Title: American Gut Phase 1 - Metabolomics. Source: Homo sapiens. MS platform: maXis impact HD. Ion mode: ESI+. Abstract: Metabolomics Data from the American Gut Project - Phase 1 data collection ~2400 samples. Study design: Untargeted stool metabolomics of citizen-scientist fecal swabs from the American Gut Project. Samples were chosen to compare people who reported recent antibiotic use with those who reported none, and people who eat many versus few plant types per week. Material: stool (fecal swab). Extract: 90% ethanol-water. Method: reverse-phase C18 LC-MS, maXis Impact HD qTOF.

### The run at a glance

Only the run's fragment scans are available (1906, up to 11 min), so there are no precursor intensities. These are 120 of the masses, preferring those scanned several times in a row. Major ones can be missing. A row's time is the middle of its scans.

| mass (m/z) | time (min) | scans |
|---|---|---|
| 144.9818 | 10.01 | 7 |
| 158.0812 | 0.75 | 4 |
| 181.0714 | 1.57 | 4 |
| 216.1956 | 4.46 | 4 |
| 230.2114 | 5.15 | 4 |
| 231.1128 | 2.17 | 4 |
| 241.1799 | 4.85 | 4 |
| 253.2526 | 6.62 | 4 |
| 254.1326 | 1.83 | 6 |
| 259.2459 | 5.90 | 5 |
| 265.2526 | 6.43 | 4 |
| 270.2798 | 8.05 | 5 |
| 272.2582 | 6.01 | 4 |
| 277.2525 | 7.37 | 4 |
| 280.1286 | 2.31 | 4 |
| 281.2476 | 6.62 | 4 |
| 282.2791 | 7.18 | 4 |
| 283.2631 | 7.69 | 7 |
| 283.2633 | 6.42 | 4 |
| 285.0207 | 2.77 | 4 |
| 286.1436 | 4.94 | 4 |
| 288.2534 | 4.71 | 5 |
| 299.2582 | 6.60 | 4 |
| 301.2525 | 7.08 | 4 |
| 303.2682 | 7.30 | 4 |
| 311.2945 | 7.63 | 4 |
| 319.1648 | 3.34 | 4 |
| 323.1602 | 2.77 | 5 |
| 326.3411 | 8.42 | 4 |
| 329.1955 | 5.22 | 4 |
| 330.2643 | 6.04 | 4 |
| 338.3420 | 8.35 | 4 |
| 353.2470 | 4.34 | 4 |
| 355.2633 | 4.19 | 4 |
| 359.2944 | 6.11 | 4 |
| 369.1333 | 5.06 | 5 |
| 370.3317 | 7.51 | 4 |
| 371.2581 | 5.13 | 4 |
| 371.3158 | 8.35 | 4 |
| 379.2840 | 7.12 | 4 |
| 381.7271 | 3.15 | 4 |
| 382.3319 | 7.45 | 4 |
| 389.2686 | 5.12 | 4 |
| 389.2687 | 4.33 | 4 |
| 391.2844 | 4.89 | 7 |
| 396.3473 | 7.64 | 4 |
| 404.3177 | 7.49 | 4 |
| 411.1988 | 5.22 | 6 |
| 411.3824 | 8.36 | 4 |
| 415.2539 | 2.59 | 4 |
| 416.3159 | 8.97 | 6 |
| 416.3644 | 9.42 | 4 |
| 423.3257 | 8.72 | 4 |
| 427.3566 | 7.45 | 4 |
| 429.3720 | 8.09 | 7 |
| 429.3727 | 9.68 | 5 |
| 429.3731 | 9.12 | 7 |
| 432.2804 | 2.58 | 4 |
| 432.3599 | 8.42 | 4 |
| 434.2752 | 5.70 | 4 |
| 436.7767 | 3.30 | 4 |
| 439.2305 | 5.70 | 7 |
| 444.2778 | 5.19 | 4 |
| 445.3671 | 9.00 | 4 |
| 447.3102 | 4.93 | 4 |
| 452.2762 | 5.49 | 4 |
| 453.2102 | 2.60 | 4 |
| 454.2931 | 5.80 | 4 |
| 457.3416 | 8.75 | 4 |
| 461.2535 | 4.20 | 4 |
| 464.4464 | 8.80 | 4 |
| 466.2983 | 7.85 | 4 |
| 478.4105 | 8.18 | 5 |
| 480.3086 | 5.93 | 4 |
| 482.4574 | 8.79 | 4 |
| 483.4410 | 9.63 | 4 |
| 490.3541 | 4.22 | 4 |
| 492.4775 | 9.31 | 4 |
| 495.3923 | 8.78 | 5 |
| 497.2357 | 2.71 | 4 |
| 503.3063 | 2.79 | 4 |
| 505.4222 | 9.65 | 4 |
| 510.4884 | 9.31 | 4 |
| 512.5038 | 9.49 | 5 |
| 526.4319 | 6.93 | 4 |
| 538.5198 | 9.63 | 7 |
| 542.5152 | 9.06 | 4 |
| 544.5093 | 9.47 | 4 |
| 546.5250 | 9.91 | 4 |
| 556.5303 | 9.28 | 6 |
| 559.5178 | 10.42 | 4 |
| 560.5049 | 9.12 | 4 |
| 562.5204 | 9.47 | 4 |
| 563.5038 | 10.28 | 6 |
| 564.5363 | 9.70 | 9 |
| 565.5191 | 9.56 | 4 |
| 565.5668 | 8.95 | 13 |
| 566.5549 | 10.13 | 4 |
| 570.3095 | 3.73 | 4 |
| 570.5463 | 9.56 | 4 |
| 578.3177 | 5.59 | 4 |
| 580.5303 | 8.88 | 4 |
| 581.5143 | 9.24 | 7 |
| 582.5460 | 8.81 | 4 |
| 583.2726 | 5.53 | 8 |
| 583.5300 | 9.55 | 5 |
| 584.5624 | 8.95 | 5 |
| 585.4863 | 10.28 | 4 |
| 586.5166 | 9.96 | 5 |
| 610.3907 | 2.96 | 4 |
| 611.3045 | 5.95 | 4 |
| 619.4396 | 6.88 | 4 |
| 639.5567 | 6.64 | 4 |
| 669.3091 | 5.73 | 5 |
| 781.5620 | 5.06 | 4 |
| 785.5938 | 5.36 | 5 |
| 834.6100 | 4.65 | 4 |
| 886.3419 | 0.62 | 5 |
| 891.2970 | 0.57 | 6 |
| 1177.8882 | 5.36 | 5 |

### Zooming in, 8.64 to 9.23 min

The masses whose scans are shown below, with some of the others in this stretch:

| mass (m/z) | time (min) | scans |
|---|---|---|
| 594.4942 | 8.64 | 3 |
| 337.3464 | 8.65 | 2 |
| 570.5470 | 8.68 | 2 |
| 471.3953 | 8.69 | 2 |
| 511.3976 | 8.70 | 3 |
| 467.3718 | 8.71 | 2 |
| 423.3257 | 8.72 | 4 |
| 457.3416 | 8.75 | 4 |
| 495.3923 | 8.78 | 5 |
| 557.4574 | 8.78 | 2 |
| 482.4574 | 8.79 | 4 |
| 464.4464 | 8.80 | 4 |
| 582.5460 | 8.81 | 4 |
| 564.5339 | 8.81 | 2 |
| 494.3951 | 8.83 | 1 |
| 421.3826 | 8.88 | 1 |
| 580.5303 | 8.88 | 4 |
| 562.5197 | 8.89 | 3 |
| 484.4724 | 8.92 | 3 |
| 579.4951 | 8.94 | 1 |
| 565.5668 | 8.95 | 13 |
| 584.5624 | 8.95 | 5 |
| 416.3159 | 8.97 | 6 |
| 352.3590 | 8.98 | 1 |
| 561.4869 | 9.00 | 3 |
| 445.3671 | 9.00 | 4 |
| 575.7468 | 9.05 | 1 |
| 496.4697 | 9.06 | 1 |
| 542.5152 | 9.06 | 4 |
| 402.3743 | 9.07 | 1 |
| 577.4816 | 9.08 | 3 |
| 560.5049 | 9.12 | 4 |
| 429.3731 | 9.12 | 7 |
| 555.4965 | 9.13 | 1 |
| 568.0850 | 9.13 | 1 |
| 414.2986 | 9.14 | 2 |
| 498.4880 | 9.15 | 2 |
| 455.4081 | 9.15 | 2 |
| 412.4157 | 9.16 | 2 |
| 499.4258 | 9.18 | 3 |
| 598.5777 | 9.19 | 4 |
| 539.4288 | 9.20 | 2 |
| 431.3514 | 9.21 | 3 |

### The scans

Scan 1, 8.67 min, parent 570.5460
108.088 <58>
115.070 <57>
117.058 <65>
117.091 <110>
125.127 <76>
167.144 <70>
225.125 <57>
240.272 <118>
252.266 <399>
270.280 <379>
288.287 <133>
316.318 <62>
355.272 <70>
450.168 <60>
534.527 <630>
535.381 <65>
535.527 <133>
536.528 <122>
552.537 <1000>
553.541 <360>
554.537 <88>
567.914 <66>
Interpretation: The ion is C35H72NO4+.

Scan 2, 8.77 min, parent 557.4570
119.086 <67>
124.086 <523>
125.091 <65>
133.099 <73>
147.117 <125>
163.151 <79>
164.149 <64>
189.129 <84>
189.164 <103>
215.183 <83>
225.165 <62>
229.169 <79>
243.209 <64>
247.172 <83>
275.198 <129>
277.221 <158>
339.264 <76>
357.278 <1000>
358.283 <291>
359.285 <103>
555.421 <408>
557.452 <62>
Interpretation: Peaks explained: 357.278 C24H37O2+, 147.117 C11H15+. The ion is C36H61O4+.

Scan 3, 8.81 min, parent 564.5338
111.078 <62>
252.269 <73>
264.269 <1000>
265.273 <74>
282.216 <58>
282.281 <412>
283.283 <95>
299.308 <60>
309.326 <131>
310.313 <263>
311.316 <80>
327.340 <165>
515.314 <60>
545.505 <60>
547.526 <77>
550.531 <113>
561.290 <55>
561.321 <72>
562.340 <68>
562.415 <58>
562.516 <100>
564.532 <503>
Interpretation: The ion is C36H70NO3+. This scan alone may not settle the call.

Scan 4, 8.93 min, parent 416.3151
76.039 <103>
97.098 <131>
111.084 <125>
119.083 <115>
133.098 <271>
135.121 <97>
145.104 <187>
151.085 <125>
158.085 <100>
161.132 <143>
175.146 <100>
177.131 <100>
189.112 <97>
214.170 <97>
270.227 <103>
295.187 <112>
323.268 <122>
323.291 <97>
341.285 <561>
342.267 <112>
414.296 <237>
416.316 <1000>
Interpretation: Tentative composition C26H42NO3+.

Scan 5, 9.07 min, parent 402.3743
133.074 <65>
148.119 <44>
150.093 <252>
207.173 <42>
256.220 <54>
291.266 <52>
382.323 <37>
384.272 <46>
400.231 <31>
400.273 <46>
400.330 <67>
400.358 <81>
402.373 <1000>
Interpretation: Tentative composition C27H48NO+. This scan alone may not settle the call.

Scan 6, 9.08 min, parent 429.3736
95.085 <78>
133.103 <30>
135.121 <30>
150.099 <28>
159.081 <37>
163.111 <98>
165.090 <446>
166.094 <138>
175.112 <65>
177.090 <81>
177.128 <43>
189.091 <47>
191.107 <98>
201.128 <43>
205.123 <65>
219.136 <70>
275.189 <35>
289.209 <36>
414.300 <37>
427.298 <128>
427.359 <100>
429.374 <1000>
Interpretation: Fragment formulas: 165.090 C10H13O2+, 163.111 C11H15O+. Tentative composition C29H49O2+. Estimated probability 0.68.

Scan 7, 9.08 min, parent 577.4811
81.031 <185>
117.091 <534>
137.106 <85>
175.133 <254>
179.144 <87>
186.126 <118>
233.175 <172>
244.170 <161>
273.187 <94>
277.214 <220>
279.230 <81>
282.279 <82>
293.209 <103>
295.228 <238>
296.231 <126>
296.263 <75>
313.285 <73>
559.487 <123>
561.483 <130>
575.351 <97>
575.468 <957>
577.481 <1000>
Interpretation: Tentative composition C36H65O5+. This scan alone may not settle the call.

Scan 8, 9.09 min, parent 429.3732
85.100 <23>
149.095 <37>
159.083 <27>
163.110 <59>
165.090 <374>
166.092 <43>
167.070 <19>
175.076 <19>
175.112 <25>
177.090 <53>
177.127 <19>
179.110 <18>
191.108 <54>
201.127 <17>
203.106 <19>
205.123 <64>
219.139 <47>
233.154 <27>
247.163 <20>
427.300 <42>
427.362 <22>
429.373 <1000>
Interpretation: The ion is C29H49O2+. This scan alone may not settle the call. Estimated probability 0.97.

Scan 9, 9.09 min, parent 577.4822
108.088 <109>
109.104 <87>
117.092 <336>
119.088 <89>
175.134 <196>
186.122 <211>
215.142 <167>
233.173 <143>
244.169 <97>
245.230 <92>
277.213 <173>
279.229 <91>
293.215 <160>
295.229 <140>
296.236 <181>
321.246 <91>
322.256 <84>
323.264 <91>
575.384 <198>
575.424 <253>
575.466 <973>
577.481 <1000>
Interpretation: Tentative composition C36H65O5+.

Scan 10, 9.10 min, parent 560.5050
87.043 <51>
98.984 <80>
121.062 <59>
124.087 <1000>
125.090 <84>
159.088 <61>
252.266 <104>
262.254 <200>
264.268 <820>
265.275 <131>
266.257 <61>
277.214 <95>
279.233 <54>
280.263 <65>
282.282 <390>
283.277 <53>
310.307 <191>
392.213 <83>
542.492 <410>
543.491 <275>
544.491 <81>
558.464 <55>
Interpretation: Tentative composition C36H66NO3+. This scan alone may not settle the call.

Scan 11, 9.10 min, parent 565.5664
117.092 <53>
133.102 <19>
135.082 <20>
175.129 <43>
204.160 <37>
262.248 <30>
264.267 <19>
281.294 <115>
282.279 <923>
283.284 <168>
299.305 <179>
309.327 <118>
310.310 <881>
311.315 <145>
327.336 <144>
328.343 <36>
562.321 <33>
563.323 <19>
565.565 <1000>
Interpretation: Fragments: 327.336 C20H43N2O+, 310.310 C20H40NO+, 299.305 C18H39N2O+, 282.279 C18H36NO+, 281.294 C18H37N2+. [M+H]+ of C36H72N2O2; probably N-[2-(hexadecanoylamino)ethyl]octadecanamide, CCCCCCCCCCCCCCCCCC(=O)NCCNC(=O)CCCCCCCCCCCCCCC or a near isomer. Estimated probability 0.72.

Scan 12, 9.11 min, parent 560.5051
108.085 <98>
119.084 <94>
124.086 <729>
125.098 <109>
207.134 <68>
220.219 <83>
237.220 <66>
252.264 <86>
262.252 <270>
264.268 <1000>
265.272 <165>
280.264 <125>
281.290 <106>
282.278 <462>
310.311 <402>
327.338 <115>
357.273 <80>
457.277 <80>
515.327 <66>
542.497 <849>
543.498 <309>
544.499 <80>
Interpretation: Fragment formulas: 282.278 C18H36NO+, 264.268 C18H34N+. Tentative composition C36H66NO3+.

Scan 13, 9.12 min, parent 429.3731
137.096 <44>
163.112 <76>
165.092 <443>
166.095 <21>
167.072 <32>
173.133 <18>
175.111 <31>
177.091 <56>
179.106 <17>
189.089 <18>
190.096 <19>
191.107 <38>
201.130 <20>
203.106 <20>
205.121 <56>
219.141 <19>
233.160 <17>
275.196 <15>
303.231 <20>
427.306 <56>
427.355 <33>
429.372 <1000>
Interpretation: The ion is C29H49O2+. This scan alone may not settle the call. Estimated probability 0.97.

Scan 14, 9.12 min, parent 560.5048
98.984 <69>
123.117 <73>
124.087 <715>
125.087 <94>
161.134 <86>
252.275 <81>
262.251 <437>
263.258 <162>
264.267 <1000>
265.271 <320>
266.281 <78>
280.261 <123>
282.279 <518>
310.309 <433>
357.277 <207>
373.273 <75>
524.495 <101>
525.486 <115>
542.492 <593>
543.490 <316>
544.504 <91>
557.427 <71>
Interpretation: The ion is C36H66NO3+.

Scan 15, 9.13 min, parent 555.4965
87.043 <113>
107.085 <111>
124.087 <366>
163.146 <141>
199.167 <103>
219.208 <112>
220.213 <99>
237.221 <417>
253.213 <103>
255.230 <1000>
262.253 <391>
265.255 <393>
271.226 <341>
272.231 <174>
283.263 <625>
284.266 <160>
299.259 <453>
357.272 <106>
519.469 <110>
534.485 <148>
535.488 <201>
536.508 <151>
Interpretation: The ion is C34H67O5+. This scan alone may not settle the call.

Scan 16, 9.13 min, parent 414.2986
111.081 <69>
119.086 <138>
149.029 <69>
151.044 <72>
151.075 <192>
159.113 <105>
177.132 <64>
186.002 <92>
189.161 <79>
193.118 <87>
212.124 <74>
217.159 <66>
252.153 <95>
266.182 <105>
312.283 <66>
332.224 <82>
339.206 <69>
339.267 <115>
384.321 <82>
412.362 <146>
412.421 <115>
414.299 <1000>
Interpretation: The ion is C26H40NO3+. This scan alone may not settle the call.

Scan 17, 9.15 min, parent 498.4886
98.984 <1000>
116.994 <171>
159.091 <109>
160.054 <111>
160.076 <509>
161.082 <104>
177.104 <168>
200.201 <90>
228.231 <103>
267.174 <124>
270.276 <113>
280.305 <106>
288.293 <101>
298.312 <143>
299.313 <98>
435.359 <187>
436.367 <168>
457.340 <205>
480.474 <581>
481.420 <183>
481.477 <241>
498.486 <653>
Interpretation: The ion is C31H64NO3+. This scan alone may not settle the call. Much of the strong signal is not assigned to this ion.

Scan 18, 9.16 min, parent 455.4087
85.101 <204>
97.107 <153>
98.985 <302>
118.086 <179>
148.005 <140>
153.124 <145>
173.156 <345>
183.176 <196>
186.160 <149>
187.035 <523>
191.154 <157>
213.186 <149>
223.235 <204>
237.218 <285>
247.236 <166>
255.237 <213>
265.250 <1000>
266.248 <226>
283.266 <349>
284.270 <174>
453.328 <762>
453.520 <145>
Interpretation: The ion is C28H55O4+. This scan alone may not settle the call. Much of the strong signal is not assigned to this ion.

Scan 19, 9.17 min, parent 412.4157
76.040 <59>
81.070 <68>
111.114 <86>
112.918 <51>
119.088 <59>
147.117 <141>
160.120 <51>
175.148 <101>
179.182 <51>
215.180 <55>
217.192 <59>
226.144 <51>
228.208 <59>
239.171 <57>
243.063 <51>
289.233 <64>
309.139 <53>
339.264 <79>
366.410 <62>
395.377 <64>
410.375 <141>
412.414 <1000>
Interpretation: Tentative composition C26H54NO2+. This scan alone may not settle the call.

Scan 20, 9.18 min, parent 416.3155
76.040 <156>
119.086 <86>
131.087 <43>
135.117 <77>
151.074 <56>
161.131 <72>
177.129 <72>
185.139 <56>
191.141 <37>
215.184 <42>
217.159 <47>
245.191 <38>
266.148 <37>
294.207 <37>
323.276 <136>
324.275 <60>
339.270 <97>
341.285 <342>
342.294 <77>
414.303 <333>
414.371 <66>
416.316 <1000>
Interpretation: Assigned product ions: 341.285 C24H37O+, 76.040 C2H6NO2+. The ion is C26H42NO3+.

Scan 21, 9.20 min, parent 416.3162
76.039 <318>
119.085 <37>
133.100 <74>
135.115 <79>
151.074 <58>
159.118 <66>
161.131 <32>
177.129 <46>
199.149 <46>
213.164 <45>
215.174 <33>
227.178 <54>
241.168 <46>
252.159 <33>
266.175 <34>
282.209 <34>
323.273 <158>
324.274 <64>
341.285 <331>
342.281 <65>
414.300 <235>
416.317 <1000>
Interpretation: The ion is C26H42NO3+.

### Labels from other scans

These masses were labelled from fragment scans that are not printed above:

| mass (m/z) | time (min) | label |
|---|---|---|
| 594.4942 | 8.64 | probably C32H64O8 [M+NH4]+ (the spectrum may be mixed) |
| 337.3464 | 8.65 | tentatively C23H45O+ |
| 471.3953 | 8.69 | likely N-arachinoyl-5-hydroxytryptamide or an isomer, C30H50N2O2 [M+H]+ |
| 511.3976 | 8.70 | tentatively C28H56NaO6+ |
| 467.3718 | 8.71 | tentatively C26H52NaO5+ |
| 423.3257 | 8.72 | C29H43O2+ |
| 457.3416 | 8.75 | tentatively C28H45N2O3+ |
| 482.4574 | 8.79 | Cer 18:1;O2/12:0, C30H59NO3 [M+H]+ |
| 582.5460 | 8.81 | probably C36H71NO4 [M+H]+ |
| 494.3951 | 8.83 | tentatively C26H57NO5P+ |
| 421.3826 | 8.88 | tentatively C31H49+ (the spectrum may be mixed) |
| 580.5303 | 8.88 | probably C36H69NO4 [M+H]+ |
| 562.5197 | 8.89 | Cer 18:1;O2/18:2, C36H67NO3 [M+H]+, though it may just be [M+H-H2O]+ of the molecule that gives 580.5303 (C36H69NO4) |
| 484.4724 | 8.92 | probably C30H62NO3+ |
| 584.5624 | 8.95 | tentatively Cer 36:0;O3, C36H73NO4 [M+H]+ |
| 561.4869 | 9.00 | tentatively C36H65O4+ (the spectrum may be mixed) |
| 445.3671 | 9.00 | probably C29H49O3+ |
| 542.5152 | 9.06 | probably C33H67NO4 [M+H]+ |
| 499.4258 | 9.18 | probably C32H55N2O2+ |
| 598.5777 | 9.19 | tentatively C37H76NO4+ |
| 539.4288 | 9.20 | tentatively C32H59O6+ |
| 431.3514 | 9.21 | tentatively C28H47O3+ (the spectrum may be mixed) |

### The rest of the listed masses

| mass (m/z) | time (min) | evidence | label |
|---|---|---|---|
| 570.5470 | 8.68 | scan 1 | probably C35H72NO4+ |
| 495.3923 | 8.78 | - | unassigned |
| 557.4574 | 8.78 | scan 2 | probably C36H61O4+ |
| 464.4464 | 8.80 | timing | probably [M+H-H2O]+ of the molecule that gives 482.4574 (Cer 18:1;O2/12:0) |
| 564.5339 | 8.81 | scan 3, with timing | probably [M+H-H2O]+ of the molecule that gives 582.5460 (C36H71NO4) |
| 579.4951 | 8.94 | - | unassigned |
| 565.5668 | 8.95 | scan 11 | likely N-[2-(hexadecanoylamino)ethyl]octadecanamide or an isomer, C36H72N2O2 [M+H]+, usually a lab contaminant |
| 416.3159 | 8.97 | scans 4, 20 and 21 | tentatively C26H42NO3+ |
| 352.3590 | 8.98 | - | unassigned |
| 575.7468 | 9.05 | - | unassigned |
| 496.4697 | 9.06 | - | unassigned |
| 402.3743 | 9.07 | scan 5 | tentatively C27H48NO+ |
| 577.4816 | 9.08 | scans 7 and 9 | tentatively C36H65O5+ |
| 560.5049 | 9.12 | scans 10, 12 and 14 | tentatively C36H66NO3+ |
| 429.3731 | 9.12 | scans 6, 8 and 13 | tentatively C29H49O2+ |
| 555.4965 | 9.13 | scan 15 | probably C34H67O5+ |
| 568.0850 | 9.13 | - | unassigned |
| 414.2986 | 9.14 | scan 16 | probably C26H40NO3+ |
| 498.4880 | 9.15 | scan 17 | probably C31H64NO3+ (the spectrum may be mixed) |
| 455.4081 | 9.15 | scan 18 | probably C28H55O4+ (the spectrum may be mixed) |
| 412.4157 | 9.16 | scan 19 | tentatively C26H54NO2+ |

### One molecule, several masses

- At 8.79 min, 2 masses probably come from one molecule, Cer 18:1;O2/12:0 (C30H59NO3): 482.4574 [M+H]+ and 464.4464 [M+H-H2O]+.
- At 8.81 min, 2 masses probably come from one molecule, C36H71NO4: 582.5460 [M+H]+ and 564.5339 [M+H-H2O]+.